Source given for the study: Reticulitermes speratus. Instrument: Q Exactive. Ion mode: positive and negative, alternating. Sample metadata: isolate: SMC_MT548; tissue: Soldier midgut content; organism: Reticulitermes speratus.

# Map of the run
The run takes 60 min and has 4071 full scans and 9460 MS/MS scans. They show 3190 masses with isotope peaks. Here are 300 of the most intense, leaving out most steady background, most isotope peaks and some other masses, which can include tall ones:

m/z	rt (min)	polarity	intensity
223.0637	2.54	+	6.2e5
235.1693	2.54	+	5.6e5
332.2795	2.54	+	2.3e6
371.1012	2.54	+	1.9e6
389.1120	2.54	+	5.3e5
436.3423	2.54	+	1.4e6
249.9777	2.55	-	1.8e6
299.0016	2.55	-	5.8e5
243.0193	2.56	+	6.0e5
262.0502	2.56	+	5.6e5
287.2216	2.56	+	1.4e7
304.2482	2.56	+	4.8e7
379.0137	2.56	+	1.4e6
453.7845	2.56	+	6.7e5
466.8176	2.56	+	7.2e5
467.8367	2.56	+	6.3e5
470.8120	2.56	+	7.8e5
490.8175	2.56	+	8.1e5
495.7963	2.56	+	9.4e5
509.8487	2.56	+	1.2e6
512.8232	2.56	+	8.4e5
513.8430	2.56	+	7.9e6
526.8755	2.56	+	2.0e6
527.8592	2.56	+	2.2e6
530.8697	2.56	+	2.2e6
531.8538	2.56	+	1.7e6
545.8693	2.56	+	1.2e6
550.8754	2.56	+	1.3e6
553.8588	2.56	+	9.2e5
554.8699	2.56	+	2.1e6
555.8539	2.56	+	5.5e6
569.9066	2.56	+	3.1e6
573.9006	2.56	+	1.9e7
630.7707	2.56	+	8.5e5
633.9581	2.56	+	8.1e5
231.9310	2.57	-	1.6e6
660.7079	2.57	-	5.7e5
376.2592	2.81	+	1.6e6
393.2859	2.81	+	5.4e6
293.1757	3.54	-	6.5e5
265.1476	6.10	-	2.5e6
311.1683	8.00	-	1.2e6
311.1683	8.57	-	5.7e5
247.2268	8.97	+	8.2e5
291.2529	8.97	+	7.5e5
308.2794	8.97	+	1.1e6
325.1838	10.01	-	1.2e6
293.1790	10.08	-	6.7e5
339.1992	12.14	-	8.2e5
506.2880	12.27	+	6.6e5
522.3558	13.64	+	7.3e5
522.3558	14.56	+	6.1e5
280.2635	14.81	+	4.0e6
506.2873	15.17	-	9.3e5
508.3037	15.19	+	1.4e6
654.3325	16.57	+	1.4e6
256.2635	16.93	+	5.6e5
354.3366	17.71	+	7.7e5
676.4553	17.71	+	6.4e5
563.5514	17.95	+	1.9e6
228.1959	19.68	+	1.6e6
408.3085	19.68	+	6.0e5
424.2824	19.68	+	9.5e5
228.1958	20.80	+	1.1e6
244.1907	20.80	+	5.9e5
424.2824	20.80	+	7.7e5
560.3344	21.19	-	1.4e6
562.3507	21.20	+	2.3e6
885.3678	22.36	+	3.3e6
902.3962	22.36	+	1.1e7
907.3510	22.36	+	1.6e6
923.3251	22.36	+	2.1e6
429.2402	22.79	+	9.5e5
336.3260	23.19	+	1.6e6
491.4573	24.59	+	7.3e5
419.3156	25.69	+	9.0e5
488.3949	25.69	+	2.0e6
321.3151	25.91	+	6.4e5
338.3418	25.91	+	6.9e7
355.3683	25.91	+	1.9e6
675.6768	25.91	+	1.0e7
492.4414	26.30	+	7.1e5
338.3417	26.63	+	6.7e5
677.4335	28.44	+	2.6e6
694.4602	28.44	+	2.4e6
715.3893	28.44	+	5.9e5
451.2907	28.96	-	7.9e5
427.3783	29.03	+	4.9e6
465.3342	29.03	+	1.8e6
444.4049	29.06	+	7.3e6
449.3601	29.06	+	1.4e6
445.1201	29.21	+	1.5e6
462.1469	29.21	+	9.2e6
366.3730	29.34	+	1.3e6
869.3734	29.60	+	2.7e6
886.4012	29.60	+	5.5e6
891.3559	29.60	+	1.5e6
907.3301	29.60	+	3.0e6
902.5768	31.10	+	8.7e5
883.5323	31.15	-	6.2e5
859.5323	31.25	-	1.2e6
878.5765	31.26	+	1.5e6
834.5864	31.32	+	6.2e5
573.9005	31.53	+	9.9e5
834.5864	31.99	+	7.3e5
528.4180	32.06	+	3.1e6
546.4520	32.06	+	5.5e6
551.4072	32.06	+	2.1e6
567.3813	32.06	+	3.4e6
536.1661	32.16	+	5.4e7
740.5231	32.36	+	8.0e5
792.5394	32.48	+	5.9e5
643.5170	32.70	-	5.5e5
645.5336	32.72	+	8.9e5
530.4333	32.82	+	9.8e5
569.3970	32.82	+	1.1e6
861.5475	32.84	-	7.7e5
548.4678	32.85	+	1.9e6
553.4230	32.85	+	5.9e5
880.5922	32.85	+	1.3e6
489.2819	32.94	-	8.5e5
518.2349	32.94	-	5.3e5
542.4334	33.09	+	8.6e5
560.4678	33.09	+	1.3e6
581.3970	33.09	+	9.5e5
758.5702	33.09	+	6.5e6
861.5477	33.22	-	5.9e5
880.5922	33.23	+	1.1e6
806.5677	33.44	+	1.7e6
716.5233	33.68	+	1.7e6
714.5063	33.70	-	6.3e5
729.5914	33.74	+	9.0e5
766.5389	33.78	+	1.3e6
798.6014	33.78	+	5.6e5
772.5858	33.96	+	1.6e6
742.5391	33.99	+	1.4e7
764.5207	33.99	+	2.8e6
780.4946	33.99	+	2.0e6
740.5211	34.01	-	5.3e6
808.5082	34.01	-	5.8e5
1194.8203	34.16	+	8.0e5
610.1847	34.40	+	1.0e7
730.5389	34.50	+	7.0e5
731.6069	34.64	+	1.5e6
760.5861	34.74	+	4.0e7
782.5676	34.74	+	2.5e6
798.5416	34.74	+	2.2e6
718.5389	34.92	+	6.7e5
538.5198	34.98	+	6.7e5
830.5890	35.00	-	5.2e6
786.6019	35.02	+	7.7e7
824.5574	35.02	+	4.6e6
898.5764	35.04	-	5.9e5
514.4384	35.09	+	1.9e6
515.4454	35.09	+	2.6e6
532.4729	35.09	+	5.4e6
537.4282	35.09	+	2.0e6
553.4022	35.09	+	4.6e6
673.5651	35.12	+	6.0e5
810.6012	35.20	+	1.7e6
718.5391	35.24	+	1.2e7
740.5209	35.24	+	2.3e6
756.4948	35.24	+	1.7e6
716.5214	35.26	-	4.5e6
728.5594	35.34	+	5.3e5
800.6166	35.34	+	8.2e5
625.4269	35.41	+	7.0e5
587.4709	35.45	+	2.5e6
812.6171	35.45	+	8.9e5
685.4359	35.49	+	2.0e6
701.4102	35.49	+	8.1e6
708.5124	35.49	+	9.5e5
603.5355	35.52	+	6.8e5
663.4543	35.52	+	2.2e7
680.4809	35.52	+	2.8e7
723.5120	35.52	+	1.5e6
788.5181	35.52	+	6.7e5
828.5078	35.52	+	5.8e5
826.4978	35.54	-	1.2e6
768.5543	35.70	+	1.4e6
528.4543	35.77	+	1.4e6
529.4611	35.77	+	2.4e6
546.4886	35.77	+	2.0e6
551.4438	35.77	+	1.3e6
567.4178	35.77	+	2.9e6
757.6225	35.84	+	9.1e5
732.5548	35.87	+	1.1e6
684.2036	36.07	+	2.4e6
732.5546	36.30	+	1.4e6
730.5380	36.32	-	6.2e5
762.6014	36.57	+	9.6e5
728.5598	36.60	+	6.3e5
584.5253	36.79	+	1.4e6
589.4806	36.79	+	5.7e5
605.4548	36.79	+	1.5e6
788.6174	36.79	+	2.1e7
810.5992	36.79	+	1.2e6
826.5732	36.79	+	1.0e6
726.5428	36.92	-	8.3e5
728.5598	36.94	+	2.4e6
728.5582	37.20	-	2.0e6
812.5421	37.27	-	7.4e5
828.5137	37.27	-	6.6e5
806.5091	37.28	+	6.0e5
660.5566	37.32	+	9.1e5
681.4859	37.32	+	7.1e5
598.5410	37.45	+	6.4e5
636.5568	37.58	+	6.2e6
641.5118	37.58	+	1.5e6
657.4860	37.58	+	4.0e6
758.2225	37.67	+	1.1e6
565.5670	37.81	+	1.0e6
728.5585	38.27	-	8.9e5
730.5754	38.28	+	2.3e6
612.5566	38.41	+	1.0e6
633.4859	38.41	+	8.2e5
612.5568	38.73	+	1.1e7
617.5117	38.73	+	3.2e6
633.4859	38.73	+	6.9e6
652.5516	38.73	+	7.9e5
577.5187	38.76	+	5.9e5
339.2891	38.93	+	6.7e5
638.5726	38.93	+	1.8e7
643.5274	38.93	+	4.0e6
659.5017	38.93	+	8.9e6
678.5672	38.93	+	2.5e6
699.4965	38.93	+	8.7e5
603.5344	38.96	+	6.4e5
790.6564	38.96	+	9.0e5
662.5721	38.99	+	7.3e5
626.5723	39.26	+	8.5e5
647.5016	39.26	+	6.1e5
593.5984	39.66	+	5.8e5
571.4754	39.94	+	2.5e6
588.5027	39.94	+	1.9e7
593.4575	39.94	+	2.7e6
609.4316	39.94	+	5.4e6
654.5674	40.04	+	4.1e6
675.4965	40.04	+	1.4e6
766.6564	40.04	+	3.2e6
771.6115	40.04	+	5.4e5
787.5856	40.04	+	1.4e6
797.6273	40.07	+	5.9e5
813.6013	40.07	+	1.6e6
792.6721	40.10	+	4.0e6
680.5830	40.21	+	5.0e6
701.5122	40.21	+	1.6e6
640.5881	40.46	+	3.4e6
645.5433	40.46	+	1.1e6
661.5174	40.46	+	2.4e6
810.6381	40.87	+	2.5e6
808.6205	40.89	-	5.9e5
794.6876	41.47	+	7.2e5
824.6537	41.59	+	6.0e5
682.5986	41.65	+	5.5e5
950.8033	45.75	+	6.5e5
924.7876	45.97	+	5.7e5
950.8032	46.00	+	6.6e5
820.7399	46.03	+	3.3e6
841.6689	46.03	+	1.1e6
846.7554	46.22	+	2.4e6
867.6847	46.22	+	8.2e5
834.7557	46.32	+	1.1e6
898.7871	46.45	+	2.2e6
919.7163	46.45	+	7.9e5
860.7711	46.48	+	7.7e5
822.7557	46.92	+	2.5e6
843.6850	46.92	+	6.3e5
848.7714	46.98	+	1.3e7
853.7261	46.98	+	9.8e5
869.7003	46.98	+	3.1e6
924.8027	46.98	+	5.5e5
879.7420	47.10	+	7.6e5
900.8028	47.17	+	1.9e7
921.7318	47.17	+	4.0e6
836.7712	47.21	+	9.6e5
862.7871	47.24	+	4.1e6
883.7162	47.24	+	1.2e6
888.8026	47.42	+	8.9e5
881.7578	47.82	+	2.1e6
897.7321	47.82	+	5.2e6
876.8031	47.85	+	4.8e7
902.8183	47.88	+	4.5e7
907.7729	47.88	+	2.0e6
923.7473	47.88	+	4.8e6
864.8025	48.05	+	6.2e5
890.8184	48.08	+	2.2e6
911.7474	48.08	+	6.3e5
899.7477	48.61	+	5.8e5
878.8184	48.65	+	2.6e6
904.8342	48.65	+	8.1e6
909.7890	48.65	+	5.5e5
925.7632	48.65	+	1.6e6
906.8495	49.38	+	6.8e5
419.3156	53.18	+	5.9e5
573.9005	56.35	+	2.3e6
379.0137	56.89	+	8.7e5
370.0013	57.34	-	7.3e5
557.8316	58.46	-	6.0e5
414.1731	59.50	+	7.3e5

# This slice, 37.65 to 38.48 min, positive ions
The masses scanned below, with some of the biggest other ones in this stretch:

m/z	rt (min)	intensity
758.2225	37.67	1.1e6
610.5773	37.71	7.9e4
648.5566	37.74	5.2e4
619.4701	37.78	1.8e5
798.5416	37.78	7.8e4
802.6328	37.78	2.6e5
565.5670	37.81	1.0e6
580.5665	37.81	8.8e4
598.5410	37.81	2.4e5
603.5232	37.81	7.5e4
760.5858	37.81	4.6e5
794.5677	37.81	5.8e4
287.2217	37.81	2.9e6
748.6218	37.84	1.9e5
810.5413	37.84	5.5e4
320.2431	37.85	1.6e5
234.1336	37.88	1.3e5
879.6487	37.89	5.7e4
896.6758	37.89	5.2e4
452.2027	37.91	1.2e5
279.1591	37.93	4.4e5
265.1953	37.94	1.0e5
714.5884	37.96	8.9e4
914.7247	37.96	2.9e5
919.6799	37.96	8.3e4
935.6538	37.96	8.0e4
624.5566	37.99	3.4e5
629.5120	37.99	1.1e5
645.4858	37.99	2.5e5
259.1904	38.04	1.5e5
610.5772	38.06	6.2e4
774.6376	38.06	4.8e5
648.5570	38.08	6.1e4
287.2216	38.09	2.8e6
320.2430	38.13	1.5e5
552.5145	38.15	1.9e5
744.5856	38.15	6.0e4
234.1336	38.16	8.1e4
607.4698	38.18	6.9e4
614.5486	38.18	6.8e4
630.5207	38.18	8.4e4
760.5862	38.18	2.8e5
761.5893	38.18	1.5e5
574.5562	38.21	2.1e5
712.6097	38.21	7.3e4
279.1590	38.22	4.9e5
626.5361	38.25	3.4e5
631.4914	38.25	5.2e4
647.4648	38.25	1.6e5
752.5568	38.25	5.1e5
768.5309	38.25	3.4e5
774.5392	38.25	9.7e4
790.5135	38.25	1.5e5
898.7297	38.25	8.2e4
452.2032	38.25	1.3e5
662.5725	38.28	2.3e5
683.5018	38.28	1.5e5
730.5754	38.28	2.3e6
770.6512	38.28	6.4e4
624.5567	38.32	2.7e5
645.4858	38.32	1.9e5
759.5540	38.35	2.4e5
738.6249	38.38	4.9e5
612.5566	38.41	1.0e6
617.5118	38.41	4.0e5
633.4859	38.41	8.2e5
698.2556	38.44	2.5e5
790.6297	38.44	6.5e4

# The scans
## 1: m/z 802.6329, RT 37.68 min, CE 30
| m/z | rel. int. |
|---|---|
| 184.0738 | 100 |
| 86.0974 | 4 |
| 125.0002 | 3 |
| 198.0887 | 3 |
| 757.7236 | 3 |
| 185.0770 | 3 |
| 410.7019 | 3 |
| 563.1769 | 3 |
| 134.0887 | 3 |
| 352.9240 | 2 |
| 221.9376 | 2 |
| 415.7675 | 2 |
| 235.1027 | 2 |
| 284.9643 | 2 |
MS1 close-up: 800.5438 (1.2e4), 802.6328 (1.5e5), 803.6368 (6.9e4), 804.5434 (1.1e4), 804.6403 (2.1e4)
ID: Fragments are those of a phosphatidylcholine. Mass fits PC 37:1, C45H88NO8P, as [M+H]+.
Peak assignments:
184.0738 C5H15NO4P+

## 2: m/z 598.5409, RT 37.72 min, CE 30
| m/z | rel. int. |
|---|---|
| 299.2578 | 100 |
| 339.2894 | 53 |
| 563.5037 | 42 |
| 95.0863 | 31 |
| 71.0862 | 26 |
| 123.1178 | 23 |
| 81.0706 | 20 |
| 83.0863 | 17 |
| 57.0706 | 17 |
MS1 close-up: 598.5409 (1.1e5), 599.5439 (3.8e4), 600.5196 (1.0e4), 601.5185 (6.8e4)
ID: Fragments are those of a diacylglycerol. Mass fits DG 15:0_18:1, C36H68O5, as [M+NH4]+. Double-bond positions are not determined.
Peak assignments:
57.0706 C4H9+
71.0862 C5H11+
81.0706 C6H9+
83.0863 C6H11+
95.0863 C7H11+
123.1178 C9H15+
339.2894 C21H39O3+
563.5037 C36H67O4+

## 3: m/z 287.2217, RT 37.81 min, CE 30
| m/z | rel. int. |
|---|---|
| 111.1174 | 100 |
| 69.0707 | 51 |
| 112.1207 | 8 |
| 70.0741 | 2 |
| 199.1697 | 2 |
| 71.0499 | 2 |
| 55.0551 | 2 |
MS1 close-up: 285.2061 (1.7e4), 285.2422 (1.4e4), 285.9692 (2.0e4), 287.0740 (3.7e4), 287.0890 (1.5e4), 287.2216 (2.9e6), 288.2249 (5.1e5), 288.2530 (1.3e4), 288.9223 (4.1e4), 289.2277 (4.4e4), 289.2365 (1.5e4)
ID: Level 2: 2,2,4-Trimethyl-1,3-pentadienol diisobutyrate | C16H30O4 | [M+H]+ | C(C)(C)(COC(=O)C(C)C)C(OC(=O)C(C)C)C(C)C Isomers are not excluded. Compound class: Organic acids and derivatives > Carboxylic acids and derivatives.
Peak assignments:
55.0551 C4H7+
69.0707 C5H9+
71.0499 C4H7O+
111.1174 C8H15+

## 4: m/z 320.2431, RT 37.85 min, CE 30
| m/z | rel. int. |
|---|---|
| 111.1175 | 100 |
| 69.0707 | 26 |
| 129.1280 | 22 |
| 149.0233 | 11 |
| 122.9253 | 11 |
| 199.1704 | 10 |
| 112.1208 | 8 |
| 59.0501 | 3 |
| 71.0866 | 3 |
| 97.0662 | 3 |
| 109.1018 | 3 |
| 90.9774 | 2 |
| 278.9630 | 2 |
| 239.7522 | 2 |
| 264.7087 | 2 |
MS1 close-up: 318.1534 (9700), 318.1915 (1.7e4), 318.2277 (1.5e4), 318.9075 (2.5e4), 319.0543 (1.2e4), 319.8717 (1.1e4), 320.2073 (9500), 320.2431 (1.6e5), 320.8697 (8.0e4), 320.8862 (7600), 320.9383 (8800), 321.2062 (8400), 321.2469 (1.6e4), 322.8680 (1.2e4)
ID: C16H34NO5+; most likely C16H30O5 as [M+NH4]+. No structure assigned.
Peak assignments:
69.0707 C5H9+
111.1175 C8H15+
129.1280 C8H17O+
199.1704 C12H23O2+

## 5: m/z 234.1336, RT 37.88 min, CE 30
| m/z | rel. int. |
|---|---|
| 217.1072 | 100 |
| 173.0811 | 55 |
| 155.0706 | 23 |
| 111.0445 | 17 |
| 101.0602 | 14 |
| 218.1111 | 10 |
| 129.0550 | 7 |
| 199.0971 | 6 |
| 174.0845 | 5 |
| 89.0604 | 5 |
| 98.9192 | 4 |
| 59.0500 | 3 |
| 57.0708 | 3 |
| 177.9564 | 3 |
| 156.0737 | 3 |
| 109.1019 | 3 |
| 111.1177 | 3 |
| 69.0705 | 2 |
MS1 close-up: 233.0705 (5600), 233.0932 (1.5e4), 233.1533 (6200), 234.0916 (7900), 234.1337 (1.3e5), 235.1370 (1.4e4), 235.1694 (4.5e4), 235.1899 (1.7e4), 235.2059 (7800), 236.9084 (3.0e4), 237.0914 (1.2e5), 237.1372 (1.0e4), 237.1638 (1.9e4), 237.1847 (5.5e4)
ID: The ion is C10H20NO5+.
Peak assignments:
89.0604 C4H9O2+
101.0602 C5H9O2+
111.0445 C6H7O2+
129.0550 C6H9O3+
155.0706 C8H11O3+
173.0811 C8H13O4+
199.0971 C10H15O4+
217.1072 C10H17O5+

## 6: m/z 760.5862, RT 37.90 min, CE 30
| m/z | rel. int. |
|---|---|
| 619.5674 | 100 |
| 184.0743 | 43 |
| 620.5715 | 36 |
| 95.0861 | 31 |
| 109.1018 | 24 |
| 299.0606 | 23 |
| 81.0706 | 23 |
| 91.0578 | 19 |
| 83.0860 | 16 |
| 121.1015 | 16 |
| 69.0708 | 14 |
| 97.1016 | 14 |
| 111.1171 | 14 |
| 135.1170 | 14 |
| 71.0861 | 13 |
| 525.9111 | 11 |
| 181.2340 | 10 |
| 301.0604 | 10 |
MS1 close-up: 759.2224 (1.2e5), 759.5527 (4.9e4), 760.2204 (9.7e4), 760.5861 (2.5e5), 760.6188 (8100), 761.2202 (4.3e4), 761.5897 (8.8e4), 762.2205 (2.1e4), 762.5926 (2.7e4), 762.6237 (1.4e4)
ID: The ion is C42H83NO8P+. Class: Glycerophospholipids.
Peak assignments:
69.0708 C5H9+
71.0861 C5H11+
81.0706 C6H9+
83.0860 C6H11+
95.0861 C7H11+
97.1016 C7H13+
109.1018 C8H13+
111.1171 C8H15+
121.1015 C9H13+
135.1170 C10H15+
184.0743 C5H15NO4P+
619.5674 C40H75O4+

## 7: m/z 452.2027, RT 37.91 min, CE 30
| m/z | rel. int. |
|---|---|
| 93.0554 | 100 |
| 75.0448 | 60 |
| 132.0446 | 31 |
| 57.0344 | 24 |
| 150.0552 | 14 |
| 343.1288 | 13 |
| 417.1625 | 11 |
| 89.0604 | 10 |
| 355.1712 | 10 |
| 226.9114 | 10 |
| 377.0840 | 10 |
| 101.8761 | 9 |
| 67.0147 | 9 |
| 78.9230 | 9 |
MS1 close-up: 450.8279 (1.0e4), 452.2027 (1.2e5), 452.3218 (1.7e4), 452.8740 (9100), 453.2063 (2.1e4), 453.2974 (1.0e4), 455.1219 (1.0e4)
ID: C21H30N3O8+; most likely C21H26N2O8 as [M+NH4]+. No structure assigned. Class: Benzene and substituted derivatives.
Chance of each structure for C21H26N2O8 [M+NH4]+:
O=C(Nc1ccc(Cc2ccc(NC(=O)OCC(O)CO)cc2)cc1)OCC(O)CO (in silico) (0.21)
O=C(Nc1ccc(Cc2ccc(NC(=O)OC(CO)CO)cc2)cc1)OC(CO)CO (0.06)
not listed (0.73)
Peak assignments:
57.0344 C3H5O+
75.0448 C3H7O2+
89.0604 C4H9O2+
93.0554 C3H9O3+
132.0446 C8H6NO+
150.0552 C8H8NO2+

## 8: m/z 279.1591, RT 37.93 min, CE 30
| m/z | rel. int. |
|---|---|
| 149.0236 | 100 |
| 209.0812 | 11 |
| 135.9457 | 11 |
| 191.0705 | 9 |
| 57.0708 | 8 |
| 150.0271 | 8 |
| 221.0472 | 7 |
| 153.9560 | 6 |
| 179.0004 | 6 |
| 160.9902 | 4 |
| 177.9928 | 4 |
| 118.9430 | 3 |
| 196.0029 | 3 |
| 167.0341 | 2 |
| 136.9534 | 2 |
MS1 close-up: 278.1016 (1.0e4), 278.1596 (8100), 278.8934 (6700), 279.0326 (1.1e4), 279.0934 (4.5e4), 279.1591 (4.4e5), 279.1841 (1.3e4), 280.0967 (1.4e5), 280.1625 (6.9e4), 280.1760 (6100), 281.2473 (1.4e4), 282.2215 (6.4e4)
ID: C16H23O4+; most likely C16H22O4 as [M+H]+. No structure assigned. Class: Benzene and substituted derivatives.
Peak assignments:
57.0708 C4H9+
149.0236 C8H5O3+
191.0705 C11H11O3+
209.0812 C11H13O4+

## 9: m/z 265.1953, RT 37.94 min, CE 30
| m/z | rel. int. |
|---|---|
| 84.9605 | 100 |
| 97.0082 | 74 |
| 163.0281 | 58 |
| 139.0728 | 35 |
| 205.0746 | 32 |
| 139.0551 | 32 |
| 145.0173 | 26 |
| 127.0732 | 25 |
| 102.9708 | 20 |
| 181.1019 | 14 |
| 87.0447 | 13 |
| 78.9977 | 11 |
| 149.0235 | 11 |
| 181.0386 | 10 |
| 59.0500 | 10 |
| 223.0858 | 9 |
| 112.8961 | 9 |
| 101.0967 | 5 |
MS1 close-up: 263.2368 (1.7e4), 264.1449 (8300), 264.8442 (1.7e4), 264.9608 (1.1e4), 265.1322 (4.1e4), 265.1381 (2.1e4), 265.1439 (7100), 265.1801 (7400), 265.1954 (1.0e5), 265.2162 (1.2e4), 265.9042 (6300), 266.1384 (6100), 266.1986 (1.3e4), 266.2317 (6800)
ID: Formula: undetermined. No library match. The spectrum may be mixed.

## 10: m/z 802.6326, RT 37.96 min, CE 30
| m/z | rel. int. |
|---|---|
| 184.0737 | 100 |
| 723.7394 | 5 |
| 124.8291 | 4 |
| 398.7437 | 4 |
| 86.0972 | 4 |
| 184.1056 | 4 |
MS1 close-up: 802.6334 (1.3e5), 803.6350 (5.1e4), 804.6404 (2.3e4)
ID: [M+H]+ of PC 37:1, C45H88NO8P (rule-based lipid annotation).
Peak assignments:
184.0737 C5H15NO4P+

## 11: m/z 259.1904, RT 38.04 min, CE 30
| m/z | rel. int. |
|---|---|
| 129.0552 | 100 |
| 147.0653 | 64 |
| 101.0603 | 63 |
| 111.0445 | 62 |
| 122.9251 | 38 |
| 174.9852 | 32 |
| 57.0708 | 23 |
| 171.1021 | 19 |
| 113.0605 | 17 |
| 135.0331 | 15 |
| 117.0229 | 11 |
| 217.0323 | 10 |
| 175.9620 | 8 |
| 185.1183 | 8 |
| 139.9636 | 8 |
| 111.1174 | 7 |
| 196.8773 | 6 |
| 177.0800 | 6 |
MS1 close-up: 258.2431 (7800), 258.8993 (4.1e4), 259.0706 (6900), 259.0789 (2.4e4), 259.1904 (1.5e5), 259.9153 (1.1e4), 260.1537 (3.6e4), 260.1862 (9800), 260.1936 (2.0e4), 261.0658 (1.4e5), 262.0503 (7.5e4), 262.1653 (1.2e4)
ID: C14H27O4+; most likely C14H26O4 as [M+H]+. No structure assigned. Class: Fatty Acyls.
Chance of each structure for C14H26O4 [M+H]+:
Diisobutyl adipate, CC(C)COC(=O)CCCCC(=O)OCC(C)C (0.49)
dibutyladipate, CCCCOC(=O)CCCCC(=O)OCCCC (0.13)
not listed (0.38)
Peak assignments:
57.0708 C4H9+
101.0603 C5H9O2+
111.0445 C6H7O2+
111.1174 C8H15+
113.0605 C6H9O2+
129.0552 C6H9O3+
147.0653 C6H11O4+
171.1021 C9H15O3+
185.1183 C10H17O3+

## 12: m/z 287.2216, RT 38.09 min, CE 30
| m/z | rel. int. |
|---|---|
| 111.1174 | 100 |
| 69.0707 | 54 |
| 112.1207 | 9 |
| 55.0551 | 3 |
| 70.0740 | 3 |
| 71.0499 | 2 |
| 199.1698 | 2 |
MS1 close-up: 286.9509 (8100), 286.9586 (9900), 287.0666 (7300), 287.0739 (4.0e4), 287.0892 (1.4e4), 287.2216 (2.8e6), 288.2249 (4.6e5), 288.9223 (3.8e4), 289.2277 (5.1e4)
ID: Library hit: 2,2,4-Trimethyl-1,3-pentadienol diisobutyrate; C16H30O4; [M+H]+; CC(C)C(=O)OCC(C)(C)C(OC(=O)C(C)C)C(C)C. Compound class: Organic acids and derivatives / Carboxylic acids and derivatives.
Peak assignments:
55.0551 C4H7+
69.0707 C5H9+
71.0499 C4H7O+
111.1174 C8H15+

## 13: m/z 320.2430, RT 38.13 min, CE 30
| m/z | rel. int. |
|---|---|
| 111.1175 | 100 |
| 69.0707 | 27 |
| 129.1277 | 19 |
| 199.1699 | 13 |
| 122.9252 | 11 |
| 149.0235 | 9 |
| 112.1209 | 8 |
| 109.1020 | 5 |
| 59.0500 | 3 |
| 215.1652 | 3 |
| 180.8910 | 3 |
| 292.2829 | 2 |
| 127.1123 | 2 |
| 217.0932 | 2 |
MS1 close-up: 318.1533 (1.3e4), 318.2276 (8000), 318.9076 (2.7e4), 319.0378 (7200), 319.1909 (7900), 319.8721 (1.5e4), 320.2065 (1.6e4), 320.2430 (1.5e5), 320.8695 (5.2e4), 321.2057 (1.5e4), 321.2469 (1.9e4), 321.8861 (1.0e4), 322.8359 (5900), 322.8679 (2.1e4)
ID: C16H34NO5+; most likely C16H30O5 as [M+NH4]+. No structure assigned.
Peak assignments:
69.0707 C5H9+
109.1020 C8H13+
111.1175 C8H15+
129.1277 C8H17O+
199.1699 C12H23O2+

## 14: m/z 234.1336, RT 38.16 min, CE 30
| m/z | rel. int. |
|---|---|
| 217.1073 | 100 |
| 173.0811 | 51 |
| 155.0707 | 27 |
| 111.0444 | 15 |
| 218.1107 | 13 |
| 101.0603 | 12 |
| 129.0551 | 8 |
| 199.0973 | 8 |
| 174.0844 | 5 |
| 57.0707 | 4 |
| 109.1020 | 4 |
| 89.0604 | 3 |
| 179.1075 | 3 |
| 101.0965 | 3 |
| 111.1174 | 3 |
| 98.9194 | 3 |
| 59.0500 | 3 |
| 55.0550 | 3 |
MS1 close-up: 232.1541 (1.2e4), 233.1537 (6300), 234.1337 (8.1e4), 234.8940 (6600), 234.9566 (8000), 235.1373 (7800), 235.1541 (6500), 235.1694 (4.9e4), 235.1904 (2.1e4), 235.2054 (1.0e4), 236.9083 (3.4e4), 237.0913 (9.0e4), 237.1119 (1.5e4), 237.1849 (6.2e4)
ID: The ion is C10H20NO5+.
Peak assignments:
57.0707 C4H9+
101.0603 C5H9O2+
109.1020 C8H13+
111.0444 C6H7O2+
129.0551 C6H9O3+
155.0707 C8H11O3+
173.0811 C8H13O4+
199.0973 C10H15O4+
217.1073 C10H17O5+

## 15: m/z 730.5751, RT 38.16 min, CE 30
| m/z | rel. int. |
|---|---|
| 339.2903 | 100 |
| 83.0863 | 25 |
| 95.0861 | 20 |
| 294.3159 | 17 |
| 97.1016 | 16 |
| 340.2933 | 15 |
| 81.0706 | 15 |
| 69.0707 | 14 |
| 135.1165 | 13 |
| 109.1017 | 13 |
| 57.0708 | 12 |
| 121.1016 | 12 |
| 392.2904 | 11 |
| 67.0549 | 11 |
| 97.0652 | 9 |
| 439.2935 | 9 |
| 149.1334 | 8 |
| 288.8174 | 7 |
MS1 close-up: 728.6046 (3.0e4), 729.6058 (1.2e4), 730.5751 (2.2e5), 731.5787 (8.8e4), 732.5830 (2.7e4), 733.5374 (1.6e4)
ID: The ion is C41H81NO7P+. Class: Glycerophospholipids.
Peak assignments:
57.0708 C4H9+
67.0549 C5H7+
69.0707 C5H9+
81.0706 C6H9+
83.0863 C6H11+
95.0861 C7H11+
97.0652 C6H9O+
97.1016 C7H13+
109.1017 C8H13+
121.1016 C9H13+
135.1165 C10H15+
149.1334 C11H17+
294.3159 C20H40N+
339.2903 C21H39O3+

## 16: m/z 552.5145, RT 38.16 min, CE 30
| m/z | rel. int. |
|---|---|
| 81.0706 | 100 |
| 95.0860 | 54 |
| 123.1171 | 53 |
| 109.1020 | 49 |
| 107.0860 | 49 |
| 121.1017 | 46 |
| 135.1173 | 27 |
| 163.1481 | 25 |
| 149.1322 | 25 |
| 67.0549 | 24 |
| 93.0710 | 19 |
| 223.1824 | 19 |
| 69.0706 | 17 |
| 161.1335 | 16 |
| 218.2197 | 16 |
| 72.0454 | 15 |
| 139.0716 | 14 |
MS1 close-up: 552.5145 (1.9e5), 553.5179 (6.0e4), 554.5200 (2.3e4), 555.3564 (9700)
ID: The ion is C38H66NO+. Class: Prenol lipids.
Peak assignments:
67.0549 C5H7+
69.0706 C5H9+
72.0454 C3H6NO+
81.0706 C6H9+
93.0710 C7H9+
95.0860 C7H11+
107.0860 C8H11+
109.1020 C8H13+
121.1017 C9H13+
123.1171 C9H15+
135.1173 C10H15+
149.1322 C11H17+
161.1335 C12H17+
163.1481 C12H19+

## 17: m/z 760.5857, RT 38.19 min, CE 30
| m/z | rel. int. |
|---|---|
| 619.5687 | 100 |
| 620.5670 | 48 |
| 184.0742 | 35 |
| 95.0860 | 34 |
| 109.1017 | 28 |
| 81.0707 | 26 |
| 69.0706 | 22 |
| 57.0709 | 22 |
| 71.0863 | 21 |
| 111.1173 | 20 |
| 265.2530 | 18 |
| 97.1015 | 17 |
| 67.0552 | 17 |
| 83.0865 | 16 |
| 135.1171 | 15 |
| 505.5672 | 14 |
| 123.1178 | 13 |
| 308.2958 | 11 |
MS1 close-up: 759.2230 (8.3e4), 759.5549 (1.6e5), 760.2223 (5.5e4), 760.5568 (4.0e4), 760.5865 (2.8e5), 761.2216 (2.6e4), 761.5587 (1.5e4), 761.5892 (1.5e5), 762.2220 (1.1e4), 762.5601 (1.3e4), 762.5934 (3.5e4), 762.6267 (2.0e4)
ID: The ion is C42H83NO8P+. Class: Glycerophospholipids.
Peak assignments:
57.0709 C4H9+
67.0552 C5H7+
69.0706 C5H9+
71.0863 C5H11+
81.0707 C6H9+
83.0865 C6H11+
95.0860 C7H11+
97.1015 C7H13+
109.1017 C8H13+
111.1173 C8H15+
123.1178 C9H15+
135.1171 C10H15+
184.0742 C5H15NO4P+
265.2530 C18H33O+
308.2958 C20H38NO+
619.5687 C40H75O4+

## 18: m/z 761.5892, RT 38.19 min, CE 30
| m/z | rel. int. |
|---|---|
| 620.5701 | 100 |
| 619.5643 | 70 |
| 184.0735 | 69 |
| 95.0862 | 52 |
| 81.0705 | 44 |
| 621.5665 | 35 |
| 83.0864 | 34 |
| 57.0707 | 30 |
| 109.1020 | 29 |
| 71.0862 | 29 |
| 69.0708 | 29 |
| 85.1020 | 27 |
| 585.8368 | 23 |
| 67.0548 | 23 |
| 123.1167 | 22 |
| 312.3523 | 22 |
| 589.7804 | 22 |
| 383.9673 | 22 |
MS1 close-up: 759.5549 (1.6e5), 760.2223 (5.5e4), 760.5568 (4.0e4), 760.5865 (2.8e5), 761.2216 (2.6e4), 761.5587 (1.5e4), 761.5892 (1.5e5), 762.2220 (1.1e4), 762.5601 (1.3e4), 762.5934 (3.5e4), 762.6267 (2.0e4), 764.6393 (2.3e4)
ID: Best ion formula, uncertain: C42H83NO8P+. Class: Glycerophospholipids. The selected precursor is its M+1 isotope peak.

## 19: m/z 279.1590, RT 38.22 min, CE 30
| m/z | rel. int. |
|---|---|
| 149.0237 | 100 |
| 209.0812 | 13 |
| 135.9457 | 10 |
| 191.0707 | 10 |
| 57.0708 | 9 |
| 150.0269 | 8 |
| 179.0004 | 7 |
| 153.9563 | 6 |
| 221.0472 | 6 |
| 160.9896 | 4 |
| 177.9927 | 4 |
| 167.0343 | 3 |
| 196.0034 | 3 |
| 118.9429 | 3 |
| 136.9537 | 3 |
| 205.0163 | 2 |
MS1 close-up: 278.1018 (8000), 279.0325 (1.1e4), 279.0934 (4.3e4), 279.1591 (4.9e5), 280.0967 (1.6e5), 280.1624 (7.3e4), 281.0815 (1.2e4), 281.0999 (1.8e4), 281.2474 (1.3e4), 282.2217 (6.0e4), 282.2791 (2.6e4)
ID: C16H23O4+; most likely C16H22O4 as [M+H]+. No structure assigned. Class: Benzene and substituted derivatives.
Peak assignments:
57.0708 C4H9+
149.0237 C8H5O3+
191.0707 C11H11O3+
209.0812 C11H13O4+

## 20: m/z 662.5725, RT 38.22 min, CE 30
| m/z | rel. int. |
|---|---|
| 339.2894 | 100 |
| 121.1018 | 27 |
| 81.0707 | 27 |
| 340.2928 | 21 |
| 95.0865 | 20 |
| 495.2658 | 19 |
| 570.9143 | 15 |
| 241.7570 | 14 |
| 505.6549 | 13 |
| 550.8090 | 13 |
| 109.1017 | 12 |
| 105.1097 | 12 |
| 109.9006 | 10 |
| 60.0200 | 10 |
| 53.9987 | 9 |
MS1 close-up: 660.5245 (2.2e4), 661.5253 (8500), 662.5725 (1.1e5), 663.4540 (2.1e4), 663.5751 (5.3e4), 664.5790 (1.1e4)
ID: Best ion formula, uncertain: C41H76NO5+.
Peak assignments:
81.0707 C6H9+
95.0865 C7H11+
109.1017 C8H13+
121.1018 C9H13+
339.2894 C21H39O3+

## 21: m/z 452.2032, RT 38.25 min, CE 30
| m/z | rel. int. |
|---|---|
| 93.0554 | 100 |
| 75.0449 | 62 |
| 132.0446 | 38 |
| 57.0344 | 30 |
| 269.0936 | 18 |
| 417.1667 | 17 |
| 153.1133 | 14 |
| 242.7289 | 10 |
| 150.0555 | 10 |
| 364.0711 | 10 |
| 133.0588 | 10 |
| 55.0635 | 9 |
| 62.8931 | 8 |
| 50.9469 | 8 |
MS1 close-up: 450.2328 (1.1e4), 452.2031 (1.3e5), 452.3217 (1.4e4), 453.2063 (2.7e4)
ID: C21H30N3O8+; most likely C21H26N2O8 as [M+NH4]+. No structure assigned. Class: Benzene and substituted derivatives.
Chance of each structure for C21H26N2O8 [M+NH4]+:
O=C(Nc1ccc(Cc2ccc(NC(=O)OCC(O)CO)cc2)cc1)OCC(O)CO (in silico) (0.21)
O=C(Nc1ccc(Cc2ccc(NC(=O)OC(CO)CO)cc2)cc1)OC(CO)CO (0.06)
not listed (0.73)
Peak assignments:
57.0344 C3H5O+
75.0449 C3H7O2+
93.0554 C3H9O3+
132.0446 C8H6NO+
150.0555 C8H8NO2+
417.1667 C21H25N2O7+

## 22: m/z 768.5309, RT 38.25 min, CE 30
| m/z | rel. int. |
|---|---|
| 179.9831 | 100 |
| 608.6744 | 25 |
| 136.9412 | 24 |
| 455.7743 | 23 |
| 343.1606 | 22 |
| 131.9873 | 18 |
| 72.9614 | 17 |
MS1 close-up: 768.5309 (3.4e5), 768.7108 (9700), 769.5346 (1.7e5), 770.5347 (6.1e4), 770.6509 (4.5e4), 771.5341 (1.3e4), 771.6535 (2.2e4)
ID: Appears at about the same time as scan 15, and the two masses fit one molecule, C41H80NO7P, as [M+H]+ there and [M+K]+ here. The ion is then C41H80KNO7P+.
Peak assignments:
179.9831 C2H8KNO4P+

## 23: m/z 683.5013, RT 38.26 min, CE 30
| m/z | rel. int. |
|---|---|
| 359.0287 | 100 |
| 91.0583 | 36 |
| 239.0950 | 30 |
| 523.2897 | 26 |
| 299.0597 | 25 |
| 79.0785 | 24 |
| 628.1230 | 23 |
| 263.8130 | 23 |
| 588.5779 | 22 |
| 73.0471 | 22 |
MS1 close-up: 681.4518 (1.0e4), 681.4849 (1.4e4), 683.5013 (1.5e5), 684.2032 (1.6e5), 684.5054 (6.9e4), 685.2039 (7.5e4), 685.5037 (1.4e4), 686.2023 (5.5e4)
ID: The ion is C41H72KO5+. Another ion of the same compound would help confirm this. Some main peaks are unassigned, so the spectrum may be mixed. The spectrum may be mixed.

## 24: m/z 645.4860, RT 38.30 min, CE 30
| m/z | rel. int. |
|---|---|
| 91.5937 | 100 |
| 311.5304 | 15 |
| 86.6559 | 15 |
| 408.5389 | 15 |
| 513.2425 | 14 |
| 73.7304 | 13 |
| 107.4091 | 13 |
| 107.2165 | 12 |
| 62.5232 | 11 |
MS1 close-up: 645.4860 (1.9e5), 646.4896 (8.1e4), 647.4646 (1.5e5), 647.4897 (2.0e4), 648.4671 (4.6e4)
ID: The ion is C38H70KO5+. Another ion of the same compound would help confirm this. Some main peaks are unassigned, so the spectrum may be mixed.

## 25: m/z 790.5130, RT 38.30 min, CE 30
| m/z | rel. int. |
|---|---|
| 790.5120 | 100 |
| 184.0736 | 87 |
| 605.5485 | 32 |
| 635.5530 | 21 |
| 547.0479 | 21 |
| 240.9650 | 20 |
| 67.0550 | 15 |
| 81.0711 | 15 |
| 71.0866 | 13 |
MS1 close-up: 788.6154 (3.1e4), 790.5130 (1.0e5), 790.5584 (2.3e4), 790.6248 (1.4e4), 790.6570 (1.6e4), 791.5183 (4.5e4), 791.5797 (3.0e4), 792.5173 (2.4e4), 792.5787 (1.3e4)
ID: Best ion formula, uncertain: C41H79KNNaO7P+. Another ion of the same compound would help confirm this.
Peak assignments:
67.0550 C5H7+
71.0866 C5H11+
81.0711 C6H9+
605.5485 C37H74NaO4+
790.5120 C41H79KNNaO7P+ (precursor)

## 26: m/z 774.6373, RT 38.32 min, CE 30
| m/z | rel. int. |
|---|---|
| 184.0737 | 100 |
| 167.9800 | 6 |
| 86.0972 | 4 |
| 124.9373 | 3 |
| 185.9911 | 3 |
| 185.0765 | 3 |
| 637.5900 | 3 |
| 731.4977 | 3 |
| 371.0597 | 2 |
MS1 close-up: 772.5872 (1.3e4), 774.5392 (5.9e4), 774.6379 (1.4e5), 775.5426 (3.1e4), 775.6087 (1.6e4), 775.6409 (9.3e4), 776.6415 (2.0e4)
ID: Lipid: PC O-36:1 (C44H88NO7P, [M+H]+). Sum composition; the individual chains are not resolved.
Peak assignments:
86.0972 C5H12N+
184.0737 C5H15NO4P+

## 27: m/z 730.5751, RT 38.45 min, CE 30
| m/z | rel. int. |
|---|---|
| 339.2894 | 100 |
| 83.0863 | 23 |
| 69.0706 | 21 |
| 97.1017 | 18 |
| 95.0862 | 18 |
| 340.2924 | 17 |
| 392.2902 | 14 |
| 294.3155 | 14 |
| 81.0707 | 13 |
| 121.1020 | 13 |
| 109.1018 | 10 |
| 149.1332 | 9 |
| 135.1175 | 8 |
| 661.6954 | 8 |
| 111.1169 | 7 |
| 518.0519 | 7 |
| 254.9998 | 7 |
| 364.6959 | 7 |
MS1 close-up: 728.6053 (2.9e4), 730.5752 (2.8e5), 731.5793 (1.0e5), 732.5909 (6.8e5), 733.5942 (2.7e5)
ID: The ion is C41H81NO7P+. Class: Glycerophospholipids.
Peak assignments:
69.0706 C5H9+
81.0707 C6H9+
83.0863 C6H11+
95.0862 C7H11+
97.1017 C7H13+
109.1018 C8H13+
111.1169 C8H15+
121.1020 C9H13+
135.1175 C10H15+
149.1332 C11H17+
294.3155 C20H40N+
339.2894 C21H39O3+

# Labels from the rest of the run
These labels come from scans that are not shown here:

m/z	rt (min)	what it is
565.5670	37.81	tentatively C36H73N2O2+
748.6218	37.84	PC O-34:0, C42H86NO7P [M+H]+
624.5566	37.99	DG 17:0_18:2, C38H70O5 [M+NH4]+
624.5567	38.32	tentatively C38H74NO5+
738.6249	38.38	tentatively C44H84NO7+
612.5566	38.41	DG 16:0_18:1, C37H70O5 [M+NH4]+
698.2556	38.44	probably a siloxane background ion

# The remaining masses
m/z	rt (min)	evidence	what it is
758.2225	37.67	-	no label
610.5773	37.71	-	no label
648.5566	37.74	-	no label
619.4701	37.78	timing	probably [M+K]+ of the molecule that gives 598.5410 (DG 15:0_18:1)
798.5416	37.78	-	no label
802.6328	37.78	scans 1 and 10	PC 37:1, C45H88NO8P [M+H]+
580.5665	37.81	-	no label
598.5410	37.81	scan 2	DG 15:0_18:1, C36H68O5 [M+NH4]+
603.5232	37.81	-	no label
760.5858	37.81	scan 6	C42H83NO8P+
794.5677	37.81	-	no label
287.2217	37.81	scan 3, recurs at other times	putatively 2,2,4-Trimethyl-1,3-pentadienol diisobutyrate, C16H30O4 [M+H]+, usually a lab contaminant (perhaps background, or a peak's tail)
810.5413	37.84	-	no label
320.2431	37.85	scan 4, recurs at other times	probably C16H30O5 [M+NH4]+ (perhaps background, or a peak's tail)
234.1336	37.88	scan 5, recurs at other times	C10H20NO5+ (perhaps background, or a peak's tail)
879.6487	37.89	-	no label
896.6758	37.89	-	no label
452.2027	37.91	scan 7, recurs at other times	probably C21H26N2O8 [M+NH4]+ (perhaps background, or a peak's tail)
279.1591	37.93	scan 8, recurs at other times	probably C16H22O4 [M+H]+ (perhaps background, or a peak's tail)
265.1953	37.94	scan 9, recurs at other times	no label (perhaps background, or a peak's tail)
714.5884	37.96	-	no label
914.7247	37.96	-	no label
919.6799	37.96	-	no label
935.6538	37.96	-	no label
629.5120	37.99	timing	probably [M+Na]+ of the molecule that gives 624.5566 (DG 17:0_18:2)
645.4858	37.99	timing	probably [M+K]+ of the molecule that gives 624.5566 (DG 17:0_18:2)
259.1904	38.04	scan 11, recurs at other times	probably C14H26O4 [M+H]+ (perhaps background, or a peak's tail)
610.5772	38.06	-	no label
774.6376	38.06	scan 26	PC O-36:1, C44H88NO7P [M+H]+
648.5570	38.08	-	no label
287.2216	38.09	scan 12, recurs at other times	putatively 2,2,4-Trimethyl-1,3-pentadienol diisobutyrate, C16H30O4 [M+H]+, usually a lab contaminant (perhaps background, or a peak's tail)
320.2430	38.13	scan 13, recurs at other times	probably C16H30O5 [M+NH4]+ (perhaps background, or a peak's tail)
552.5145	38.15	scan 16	C38H66NO+
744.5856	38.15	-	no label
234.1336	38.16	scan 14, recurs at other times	C10H20NO5+ (perhaps background, or a peak's tail)
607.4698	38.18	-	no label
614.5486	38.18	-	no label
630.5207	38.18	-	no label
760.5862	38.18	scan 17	C42H83NO8P+
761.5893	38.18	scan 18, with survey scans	probably an isotope peak of 760.5862
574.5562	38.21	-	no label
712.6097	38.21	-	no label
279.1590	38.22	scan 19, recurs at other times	probably C16H22O4 [M+H]+ (perhaps background, or a peak's tail)
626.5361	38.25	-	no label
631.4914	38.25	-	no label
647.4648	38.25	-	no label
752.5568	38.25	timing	probably [M+Na]+ of the molecule that gives 730.5754 (C41H80NO7P)
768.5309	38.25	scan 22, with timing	probably [M+K]+ of the molecule that gives 730.5754 (C41H80NO7P)
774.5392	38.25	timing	probably [M+2Na-H]+ of the molecule that gives 730.5754 (C41H80NO7P)
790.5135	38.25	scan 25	tentatively C41H79KNNaO7P+
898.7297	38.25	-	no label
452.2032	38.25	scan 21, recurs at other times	probably C21H26N2O8 [M+NH4]+ (perhaps background, or a peak's tail)
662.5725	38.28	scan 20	tentatively C41H76NO5+
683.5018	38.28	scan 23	probably C41H72KO5+ (the spectrum may be mixed)
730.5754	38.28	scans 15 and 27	C41H81NO7P+, which with 752.5568, 768.5309 and 774.5392 fits [M+H]+ of C41H80NO7P
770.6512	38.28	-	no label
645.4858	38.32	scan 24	probably C38H70KO5+ (the spectrum may be mixed)
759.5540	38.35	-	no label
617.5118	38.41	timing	probably [M+Na]+ of the molecule that gives 612.5566 (DG 16:0_18:1)
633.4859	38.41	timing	probably [M+K]+ of the molecule that gives 612.5566 (DG 16:0_18:1)
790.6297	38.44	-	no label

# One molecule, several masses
- At 37.81 min, 2 masses probably come from one molecule, DG 15:0_18:1 (C36H68O5): 598.5410 [M+NH4]+ and 619.4701 [M+K]+.
- At 37.99 min, 3 masses probably come from one molecule, DG 17:0_18:2 (C38H70O5): 624.5566 [M+NH4]+, 629.5120 [M+Na]+ and 645.4858 [M+K]+.
- At 38.28 min, 4 masses probably come from one molecule, C41H80NO7P: 730.5754 [M+H]+, 752.5568 [M+Na]+, 768.5309 [M+K]+ and 774.5392 [M+2Na-H]+.
- At 38.41 min, 3 masses probably come from one molecule, DG 16:0_18:1 (C37H70O5): 612.5566 [M+NH4]+, 617.5118 [M+Na]+ and 633.4859 [M+K]+.